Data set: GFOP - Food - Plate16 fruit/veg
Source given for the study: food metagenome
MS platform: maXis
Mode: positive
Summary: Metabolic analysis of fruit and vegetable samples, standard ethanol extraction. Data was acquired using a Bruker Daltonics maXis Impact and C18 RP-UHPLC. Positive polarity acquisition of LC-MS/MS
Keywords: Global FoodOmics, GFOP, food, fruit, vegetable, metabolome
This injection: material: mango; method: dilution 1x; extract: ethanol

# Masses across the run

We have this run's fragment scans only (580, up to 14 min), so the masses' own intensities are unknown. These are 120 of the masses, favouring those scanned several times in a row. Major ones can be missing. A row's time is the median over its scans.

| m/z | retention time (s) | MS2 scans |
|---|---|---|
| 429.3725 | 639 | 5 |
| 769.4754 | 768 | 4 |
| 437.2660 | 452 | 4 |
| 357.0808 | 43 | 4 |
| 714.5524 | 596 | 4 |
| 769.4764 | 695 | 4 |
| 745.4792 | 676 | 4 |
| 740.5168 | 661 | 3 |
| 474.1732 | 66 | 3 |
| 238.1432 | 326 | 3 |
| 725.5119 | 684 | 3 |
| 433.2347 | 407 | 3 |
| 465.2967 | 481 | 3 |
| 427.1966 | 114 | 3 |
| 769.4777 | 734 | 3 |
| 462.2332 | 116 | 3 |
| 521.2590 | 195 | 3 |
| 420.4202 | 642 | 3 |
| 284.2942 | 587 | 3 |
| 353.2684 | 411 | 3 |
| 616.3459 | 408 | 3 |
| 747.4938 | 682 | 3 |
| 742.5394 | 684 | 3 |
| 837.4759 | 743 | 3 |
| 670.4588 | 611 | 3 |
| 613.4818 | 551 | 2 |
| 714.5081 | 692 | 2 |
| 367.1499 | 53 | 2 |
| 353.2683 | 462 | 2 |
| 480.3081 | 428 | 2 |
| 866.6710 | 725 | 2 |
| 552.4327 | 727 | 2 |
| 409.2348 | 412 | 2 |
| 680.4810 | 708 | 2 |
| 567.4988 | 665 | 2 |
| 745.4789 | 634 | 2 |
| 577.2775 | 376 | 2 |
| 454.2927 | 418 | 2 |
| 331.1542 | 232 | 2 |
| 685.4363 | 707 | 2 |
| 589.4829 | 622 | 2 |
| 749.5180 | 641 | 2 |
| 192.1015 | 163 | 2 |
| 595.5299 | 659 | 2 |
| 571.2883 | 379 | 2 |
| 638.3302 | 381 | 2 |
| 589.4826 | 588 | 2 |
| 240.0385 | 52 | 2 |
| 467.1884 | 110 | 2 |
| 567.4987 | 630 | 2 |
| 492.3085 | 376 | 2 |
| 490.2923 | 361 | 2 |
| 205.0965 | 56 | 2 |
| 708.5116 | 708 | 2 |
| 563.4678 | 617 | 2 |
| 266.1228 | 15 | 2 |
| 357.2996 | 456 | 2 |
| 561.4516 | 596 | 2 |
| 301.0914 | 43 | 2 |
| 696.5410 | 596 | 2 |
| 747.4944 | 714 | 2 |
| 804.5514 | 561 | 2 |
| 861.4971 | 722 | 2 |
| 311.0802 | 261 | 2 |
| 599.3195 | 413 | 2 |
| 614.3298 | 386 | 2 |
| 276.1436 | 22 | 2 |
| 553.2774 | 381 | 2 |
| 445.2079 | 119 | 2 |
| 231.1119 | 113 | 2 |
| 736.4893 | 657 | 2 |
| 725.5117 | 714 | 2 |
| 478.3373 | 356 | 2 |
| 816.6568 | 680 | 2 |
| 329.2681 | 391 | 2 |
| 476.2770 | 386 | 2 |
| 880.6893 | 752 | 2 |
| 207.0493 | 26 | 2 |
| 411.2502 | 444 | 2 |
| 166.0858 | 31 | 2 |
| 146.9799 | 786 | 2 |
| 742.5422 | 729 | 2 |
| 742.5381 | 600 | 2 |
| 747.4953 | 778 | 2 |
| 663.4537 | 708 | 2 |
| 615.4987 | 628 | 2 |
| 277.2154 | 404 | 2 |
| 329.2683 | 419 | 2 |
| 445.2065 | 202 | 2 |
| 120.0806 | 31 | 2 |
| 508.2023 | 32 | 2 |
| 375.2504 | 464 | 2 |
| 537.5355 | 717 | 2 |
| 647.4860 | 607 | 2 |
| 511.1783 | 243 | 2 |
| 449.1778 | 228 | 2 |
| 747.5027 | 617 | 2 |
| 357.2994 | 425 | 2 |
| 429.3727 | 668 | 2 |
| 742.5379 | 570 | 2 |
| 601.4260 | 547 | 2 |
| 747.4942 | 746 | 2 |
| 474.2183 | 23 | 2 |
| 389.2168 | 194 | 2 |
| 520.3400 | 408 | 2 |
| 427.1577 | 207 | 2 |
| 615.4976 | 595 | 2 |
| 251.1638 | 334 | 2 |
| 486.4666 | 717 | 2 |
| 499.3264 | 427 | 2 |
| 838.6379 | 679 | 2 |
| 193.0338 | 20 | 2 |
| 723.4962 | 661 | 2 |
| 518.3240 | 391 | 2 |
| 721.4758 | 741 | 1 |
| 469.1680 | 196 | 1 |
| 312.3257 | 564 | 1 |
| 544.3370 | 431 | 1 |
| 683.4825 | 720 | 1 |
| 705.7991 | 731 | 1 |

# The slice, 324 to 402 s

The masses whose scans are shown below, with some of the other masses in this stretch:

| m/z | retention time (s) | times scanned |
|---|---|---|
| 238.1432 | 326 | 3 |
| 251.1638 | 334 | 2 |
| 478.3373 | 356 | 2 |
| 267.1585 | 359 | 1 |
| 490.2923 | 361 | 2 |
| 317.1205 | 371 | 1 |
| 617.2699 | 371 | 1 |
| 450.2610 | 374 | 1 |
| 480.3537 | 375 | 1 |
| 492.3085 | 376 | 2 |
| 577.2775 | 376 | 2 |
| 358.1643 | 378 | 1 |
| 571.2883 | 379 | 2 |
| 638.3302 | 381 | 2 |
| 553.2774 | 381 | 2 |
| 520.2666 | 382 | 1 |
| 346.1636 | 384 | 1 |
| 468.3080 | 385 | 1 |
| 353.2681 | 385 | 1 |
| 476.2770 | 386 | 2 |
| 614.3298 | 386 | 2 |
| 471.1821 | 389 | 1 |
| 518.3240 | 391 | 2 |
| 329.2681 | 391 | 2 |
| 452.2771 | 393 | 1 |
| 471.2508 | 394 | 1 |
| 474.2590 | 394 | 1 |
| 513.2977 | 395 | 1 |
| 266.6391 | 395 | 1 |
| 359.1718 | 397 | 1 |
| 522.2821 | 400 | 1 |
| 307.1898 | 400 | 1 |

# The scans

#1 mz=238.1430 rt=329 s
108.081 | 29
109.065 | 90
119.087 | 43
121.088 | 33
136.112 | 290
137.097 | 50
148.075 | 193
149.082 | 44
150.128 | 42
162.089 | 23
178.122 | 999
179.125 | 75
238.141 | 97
Likely formula C13H19NO3 ([M+H]+, ion C13H20NO3+). (p = 0.86).
Peak assignments: 238.141 precursor; 178.122 C11H16NO+ loss of C2H4O2; 150.128 C10H16N+ loss of C3H4O3; 148.075 C9H10NO+ loss of C4H10O2; 137.097 C9H13O+; 136.112 C9H14N+; 109.065 C7H9O+

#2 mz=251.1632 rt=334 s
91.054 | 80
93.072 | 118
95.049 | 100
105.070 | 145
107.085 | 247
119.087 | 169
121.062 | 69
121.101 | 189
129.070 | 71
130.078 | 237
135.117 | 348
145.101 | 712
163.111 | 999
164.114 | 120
The ion is C15H23O3+. (p = 1.00).
Peak assignments: 163.111 C11H15O+ loss of C4H8O2; 145.101 C11H13+; 135.117 C10H15+; 130.078 C10H10+•; 129.070 C10H9+; 121.101 C9H13+; 107.085 C8H11+; 105.070 C8H9+; 95.049 C6H7O+; 91.054 C7H7+

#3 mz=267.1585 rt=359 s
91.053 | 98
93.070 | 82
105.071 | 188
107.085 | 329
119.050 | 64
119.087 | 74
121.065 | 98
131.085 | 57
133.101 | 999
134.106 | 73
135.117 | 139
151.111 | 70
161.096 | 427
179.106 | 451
Tentative composition C15H23O4+. (p = 0.80).
Peak assignments: 179.106 C11H15O2+ loss of C4H8O2; 161.096 C11H13O+; 151.111 C10H15O+; 135.117 C10H15+; 133.101 C10H13+; 131.085 C10H11+; 121.065 C8H9O+; 107.085 C8H11+; 93.070 C7H9+; 91.053 C7H7+

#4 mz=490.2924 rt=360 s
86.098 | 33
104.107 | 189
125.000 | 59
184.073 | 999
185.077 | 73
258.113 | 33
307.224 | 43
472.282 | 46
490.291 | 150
LPC 16:3, C24H44NO7P, [M+H]+; lysophosphatidylcholine by its class-specific fragments.
Peak assignments: 490.291 precursor; 472.282 C24H43NO6P+ loss of H2O; 184.073 C5H15NO4P+; 125.000 C2H6O4P+; 104.107 C5H14NO+

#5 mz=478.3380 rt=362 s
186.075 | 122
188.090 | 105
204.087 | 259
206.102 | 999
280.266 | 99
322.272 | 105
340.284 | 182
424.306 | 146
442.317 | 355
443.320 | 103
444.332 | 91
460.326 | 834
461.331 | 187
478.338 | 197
Likely formula C24H47NO8 ([M+H]+, ion C24H48NO8+). (p = 0.94).
Peak assignments: 478.338 precursor; 460.326 C24H46NO7+ loss of H2O; 442.317 C24H44NO6+ loss of 2 H2O; 424.306 C24H42NO5+ loss of 3 H2O; 340.284 C20H38NO3+; 206.102 C8H16NO5+; 204.087 C8H14NO5+; 186.075 C8H12NO4+

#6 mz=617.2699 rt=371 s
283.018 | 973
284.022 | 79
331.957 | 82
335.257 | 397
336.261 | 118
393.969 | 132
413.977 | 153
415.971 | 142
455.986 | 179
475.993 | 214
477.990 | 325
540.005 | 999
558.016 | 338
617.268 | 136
The ion is C27H47NaO12P+. Some main peaks are unassigned, so the spectrum may be mixed.

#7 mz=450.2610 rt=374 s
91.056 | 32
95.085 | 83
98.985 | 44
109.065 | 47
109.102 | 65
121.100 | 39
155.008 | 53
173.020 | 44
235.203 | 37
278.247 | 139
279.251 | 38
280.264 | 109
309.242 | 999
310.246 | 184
[M+H]+ of LPE 16:2, C21H40NO7P (rule-based lipid annotation). Double-bond position and branching are not determined.
Peak assignments: 309.242 C19H33O3+; 280.264 C18H34NO+; 278.247 C18H32NO+; 109.102 C8H13+; 109.065 C7H9O+; 95.085 C7H11+

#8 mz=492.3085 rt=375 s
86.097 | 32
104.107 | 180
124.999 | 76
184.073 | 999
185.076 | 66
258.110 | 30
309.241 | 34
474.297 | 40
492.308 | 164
Lipid: LPC 16:2 (C24H46NO7P, [M+H]+). The chain is known only by its carbons and double bonds.
Peak assignments: 492.308 precursor; 184.073 C5H15NO4P+; 124.999 C2H6O4P+; 104.107 C5H14NO+

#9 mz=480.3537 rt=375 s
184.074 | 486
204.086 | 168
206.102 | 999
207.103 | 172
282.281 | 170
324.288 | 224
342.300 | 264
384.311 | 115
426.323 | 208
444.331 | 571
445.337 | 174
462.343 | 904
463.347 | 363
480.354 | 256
Tentative formulas, best first: C24H50NO8+ 0.85. If right, neutral C24H49NO8, [M+H]+. If C24H50NO8+: peaks explained: 462.343 C24H48NO7+, 444.331 C24H46NO6+, 426.323 C24H44NO5+, 384.311 C22H42NO4+, 342.300 C20H40NO3+, 206.102 C8H16NO5+, 204.086 C8H14NO5+. Losses from the precursor: H2O to 462.343, 2 H2O to 444.331, 3 H2O to 426.323.

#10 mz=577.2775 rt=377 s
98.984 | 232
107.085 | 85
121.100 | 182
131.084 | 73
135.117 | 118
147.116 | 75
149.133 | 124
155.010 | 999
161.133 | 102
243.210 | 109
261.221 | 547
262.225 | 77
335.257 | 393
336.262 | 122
Tentative composition C27H46O11P+. (p = 0.78).
Peak assignments: 335.257 C21H35O3+; 261.221 C18H29O+; 243.210 C18H27+; 161.133 C12H17+; 155.010 C3H8O5P+; 149.133 C11H17+; 147.116 C11H15+; 135.117 C10H15+; 121.100 C9H13+; 107.085 C8H11+; 98.984 H4O4P+

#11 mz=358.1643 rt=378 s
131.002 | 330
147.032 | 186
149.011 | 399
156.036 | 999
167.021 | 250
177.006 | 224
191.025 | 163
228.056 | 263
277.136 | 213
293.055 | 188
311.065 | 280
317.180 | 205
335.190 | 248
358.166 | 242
No confident match or formula.

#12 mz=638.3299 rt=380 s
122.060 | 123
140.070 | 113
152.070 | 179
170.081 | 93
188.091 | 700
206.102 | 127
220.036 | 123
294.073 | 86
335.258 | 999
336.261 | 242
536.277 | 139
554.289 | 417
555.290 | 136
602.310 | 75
[M+H]+ of C29H52NO12P; a weak lead is Hexosyl LPE 18:3, CCC=CCC=CCC=CCCCCCCCC(=O)OC(CO)COP(=O)(O)OCCNC1OC(CO)C(O)C(O)C1O or something close to it. (p = 0.57).
Peak assignments: 602.310 C29H49NO10P+ loss of 2 H2O; 554.289 C28H45NO8P+; 536.277 C28H43NO7P+; 335.258 C21H35O3+; 294.073 C10H17NO7P+; 220.036 C7H11NO5P+; 206.102 C8H16NO5+; 188.091 C8H14NO4+; 170.081 C8H12NO3+; 152.070 C8H10NO2+; 140.070 C7H10NO2+; 122.060 C7H8NO+
Structure candidates for C29H52NO12P [M+H]+, most likely first: Hexosyl LPE 18:3, CCC=CCC=CCC=CCCCCCCCC(=O)OC(CO)COP(=O)(O)OCCNC1OC(CO)C(O)C(O)C1O 0.19; CCC=CCC=CCC=CCCCCCCCC(=O)OCC(O)COP(=O)(O)OCCNCC1(O)OCC(O)C(O)C1O (in silico) 0.07; CCC=CCC=CCC=CCCCCCCCC(=O)OC(CO)COP(=O)(O)OCCNCC1(O)OCC(O)C(O)C1O (in silico) 0.04; something else 0.70

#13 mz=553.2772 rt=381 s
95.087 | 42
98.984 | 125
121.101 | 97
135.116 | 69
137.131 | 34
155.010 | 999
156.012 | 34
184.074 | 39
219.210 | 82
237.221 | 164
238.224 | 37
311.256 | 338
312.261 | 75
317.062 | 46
Tentatively the lipid LPI 16:1 (C25H47O12P, [M+H-H2O]+). (p = 0.66).
Peak assignments: 317.062 C9H18O10P+; 311.256 C19H35O3+; 237.221 C16H29O+; 219.210 C16H27+; 155.010 C3H8O5P+; 135.116 C10H15+; 121.101 C9H13+; 98.984 H4O4P+

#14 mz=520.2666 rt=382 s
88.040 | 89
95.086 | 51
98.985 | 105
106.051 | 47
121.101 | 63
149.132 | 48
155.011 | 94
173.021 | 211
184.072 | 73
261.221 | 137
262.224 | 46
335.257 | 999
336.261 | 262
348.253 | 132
Probably LPS 18:3, C24H42NO9P, as [M+H]+. (p = 0.76).
Peak assignments: 348.253 C21H34NO3+; 335.257 C21H35O3+; 261.221 C18H29O+; 184.072 C5H15NO4P+; 173.021 C3H10O6P+; 155.011 C3H8O5P+; 149.132 C11H17+; 121.101 C9H13+; 106.051 C3H8NO3+; 98.985 H4O4P+; 95.086 C7H11+; 88.040 C3H6NO2+

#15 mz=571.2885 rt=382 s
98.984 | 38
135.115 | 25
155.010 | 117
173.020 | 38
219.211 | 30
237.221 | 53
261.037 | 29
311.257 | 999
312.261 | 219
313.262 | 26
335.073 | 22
Appears at about the same time as scan 13, and the two masses fit one molecule, C25H47O12P, as [M+H-H2O]+ there and [M+H]+ here. Tentatively the lipid LPI 16:1 (C25H47O12P, [M+H]+). (p = 0.63).
Peak assignments: 311.257 C19H35O3+; 237.221 C16H29O+; 155.010 C3H8O5P+

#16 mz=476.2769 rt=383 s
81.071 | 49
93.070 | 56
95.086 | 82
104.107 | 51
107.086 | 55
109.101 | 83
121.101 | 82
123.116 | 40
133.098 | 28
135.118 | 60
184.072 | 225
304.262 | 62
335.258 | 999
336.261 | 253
The ion is C23H43NO7P+. (p = 1.00).
Peak assignments: 335.258 C21H35O3+; 304.262 C20H34NO+; 135.118 C10H15+; 123.116 C9H15+; 121.101 C9H13+; 109.101 C8H13+; 107.086 C8H11+; 104.107 C5H14NO+; 95.086 C7H11+; 93.070 C7H9+

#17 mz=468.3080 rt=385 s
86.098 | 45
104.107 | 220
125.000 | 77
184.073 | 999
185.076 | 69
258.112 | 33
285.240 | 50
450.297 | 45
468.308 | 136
[M+H]+ of LPC 14:0, C22H46NO7P (rule-based lipid annotation). Branching and the place of the chain on the backbone are not determined.
Peak assignments: 468.308 precursor; 450.297 C22H45NO6P+ loss of H2O; 184.073 C5H15NO4P+; 125.000 C2H6O4P+; 104.107 C5H14NO+

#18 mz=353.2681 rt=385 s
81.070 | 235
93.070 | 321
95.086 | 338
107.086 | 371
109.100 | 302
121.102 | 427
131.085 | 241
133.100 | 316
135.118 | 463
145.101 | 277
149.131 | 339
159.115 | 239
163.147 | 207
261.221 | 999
Likely formula C21H36O4 ([M+H]+, ion C21H37O4+). (p = 0.98). Class: Fatty Acyls.
Peak assignments: 261.221 C18H29O+ loss of C3H8O3; 163.147 C12H19+; 149.131 C11H17+; 145.101 C11H13+; 133.100 C10H13+; 131.085 C10H11+; 121.102 C9H13+; 107.086 C8H11+; 95.086 C7H11+; 93.070 C7H9+; 81.070 C6H9+

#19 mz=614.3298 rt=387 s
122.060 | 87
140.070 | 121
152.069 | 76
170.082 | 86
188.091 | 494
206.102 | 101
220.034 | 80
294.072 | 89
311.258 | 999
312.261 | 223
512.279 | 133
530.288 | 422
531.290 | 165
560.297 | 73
Tentative composition C27H53NO12P+. (p = 0.59).
Peak assignments: 560.297 C27H47NO9P+ loss of 3 H2O; 530.288 C26H45NO8P+; 512.279 C26H43NO7P+; 311.258 C19H35O3+; 294.072 C10H17NO7P+; 206.102 C8H16NO5+; 188.091 C8H14NO4+; 170.082 C8H12NO3+; 140.070 C7H10NO2+; 122.060 C7H8NO+
Structure candidates for C27H52NO12P [M+H]+, most likely first: CCCCCCC=CCCCCCCCC(=O)OCC(O)COP(=O)(O)OCCNCC1(O)OCC(O)C(O)C1O (in silico) 0.09; CCCCCCC=CCCCCCCCC(=O)OC(CO)COP(=O)(O)OCCNCC1(O)OCC(O)C(O)C1O (in silico) 0.04; something else 0.87

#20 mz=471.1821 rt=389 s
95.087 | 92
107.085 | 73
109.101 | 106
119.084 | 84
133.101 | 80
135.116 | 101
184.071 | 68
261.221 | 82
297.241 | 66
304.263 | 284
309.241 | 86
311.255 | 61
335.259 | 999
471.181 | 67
By mass alone: 135.116 C10H15+, 133.101 C10H13+, 109.101 C8H13+, 107.085 C8H11+.

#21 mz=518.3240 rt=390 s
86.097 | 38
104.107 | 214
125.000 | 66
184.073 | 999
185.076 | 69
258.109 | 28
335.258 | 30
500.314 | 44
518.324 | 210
Lipid: LPC 18:3 (C26H48NO7P, [M+H]+).
Peak assignments: 518.324 precursor; 500.314 C26H47NO6P+ loss of H2O; 184.073 C5H15NO4P+; 125.000 C2H6O4P+; 104.107 C5H14NO+

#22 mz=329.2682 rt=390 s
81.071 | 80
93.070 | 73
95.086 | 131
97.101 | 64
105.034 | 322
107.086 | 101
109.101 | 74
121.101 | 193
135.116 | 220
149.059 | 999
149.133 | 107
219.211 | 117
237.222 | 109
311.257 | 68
Formula C19H36O4 ([M+H]+), rings plus double bonds: 2. No structure assigned.
Peak assignments: 311.257 C19H35O3+ loss of H2O; 237.222 C16H29O+ loss of C3H8O3; 219.211 C16H27+; 149.133 C11H17+; 135.116 C10H15+; 121.101 C9H13+; 109.101 C8H13+; 107.086 C8H11+; 105.034 C7H5O+; 97.101 C7H13+; 95.086 C7H11+; 93.070 C7H9+

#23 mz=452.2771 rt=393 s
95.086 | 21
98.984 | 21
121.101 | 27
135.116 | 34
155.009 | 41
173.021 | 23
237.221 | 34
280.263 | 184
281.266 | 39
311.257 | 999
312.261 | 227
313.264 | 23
Level 3: LPE 16:1 | C21H42NO7P | [M+H]+.
Peak assignments: 311.257 C19H35O3+; 280.263 C18H34NO+; 155.009 C3H8O5P+

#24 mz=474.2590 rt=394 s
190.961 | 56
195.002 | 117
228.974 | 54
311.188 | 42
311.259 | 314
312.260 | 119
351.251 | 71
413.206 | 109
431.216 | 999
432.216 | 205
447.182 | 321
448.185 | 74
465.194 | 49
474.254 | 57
Elutes with scan 23, and the two masses fit one molecule, C21H42NO7P, as [M+H]+ there and [M+Na]+ here. Tentatively the lipid LPE 16:1 (C21H42NO7P, [M+Na]+). (p = 0.53).
Peak assignments: 474.254 precursor; 431.216 C19H37NaO7P+ loss of C2H5N; 413.206 C19H35NaO6P+ loss of C2H7NO; 351.251 C19H36NaO4+; 311.259 C19H35O3+; 195.002 C3H9NaO6P+

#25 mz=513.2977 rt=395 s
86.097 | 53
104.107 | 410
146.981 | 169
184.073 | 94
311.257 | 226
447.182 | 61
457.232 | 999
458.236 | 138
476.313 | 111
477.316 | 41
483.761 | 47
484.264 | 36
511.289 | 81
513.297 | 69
By mass alone: 104.107 C5H14NO+, 86.097 C5H12N+.

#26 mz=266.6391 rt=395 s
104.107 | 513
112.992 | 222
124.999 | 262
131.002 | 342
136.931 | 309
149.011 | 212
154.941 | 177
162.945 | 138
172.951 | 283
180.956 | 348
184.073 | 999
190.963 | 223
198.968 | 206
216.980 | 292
No annotation.

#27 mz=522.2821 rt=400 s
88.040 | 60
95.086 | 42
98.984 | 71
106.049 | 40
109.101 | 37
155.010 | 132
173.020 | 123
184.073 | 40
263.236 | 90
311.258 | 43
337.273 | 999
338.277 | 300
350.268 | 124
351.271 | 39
Probably LPS 18:2, C24H44NO9P, as [M+H]+. (p = 0.72).
Peak assignments: 350.268 C21H36NO3+; 337.273 C21H37O3+; 311.258 C19H35O3+; 263.236 C18H31O+; 184.073 C5H15NO4P+; 173.020 C3H10O6P+; 155.010 C3H8O5P+; 98.984 H4O4P+; 95.086 C7H11+; 88.040 C3H6NO2+

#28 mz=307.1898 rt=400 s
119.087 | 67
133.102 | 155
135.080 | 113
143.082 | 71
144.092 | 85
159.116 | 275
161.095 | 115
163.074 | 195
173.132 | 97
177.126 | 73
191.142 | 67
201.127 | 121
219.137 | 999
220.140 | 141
The ion is C18H27O4+. (p = 0.91).
Peak assignments: 219.137 C14H19O2+ loss of C4H8O2; 201.127 C14H17O+; 173.132 C13H17+; 159.116 C12H15+; 135.080 C9H11O+; 133.102 C10H13+
Structure candidates for C18H26O4 [M+H]+, most likely first: Cc1c(C)c2c(c(C)c1O)C(COC(=O)C(C)C)C(C)(C)O2 0.16; something else 0.84

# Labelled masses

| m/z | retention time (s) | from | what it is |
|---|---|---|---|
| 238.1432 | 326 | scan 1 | probably C13H19NO3 [M+H]+ |
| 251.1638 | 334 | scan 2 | C15H23O3+ |
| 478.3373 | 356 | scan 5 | probably C24H47NO8 [M+H]+ |
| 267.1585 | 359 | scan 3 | tentatively C15H23O4+ |
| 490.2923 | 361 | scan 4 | LPC 16:3, C24H44NO7P [M+H]+ |
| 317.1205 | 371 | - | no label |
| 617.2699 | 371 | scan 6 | probably C27H47NaO12P+ (the spectrum may be mixed) |
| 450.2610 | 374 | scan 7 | LPE 16:2, C21H40NO7P [M+H]+ |
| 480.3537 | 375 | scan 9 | no label |
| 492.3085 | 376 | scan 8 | LPC 16:2, C24H46NO7P [M+H]+ |
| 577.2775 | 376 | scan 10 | tentatively C27H46O11P+ |
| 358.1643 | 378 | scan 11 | no label |
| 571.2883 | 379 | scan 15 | tentatively LPI 16:1, C25H47O12P [M+H]+ |
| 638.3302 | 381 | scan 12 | tentatively Hexosyl LPE 18:3 or an isomer, C29H52NO12P [M+H]+ |
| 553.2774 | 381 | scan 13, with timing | probably [M+H-H2O]+ of the molecule that gives 571.2883 (tentatively LPI 16:1) |
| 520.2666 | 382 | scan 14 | likely LPS 18:3, C24H42NO9P [M+H]+ |
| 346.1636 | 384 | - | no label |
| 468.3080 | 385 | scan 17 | LPC 14:0, C22H46NO7P [M+H]+ |
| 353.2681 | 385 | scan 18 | probably C21H36O4 [M+H]+ |
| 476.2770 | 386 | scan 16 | C23H43NO7P+ |
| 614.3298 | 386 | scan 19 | tentatively C27H53NO12P+ |
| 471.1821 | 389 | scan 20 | no label |
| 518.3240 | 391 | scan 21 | LPC 18:3, C26H48NO7P [M+H]+ |
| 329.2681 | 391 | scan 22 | probably C19H36O4 [M+H]+ |
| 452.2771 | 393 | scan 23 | LPE 16:1, C21H42NO7P [M+H]+ |
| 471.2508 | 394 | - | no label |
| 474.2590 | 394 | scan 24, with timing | probably [M+Na]+ of the molecule that gives 452.2771 (LPE 16:1) |
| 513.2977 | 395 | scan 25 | no label |
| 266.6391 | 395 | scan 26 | no label |
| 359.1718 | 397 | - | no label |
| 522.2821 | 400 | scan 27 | likely LPS 18:2, C24H44NO9P [M+H]+ |
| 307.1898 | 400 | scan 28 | C18H27O4+ |

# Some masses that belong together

- At 379 s, 2 masses probably come from one molecule, tentatively LPI 16:1 (C25H47O12P): 571.2883 [M+H]+ and 553.2774 [M+H-H2O]+.
- At 393 s, 2 masses probably come from one molecule, LPE 16:1 (C21H42NO7P): 452.2771 [M+H]+ and 474.2590 [M+Na]+.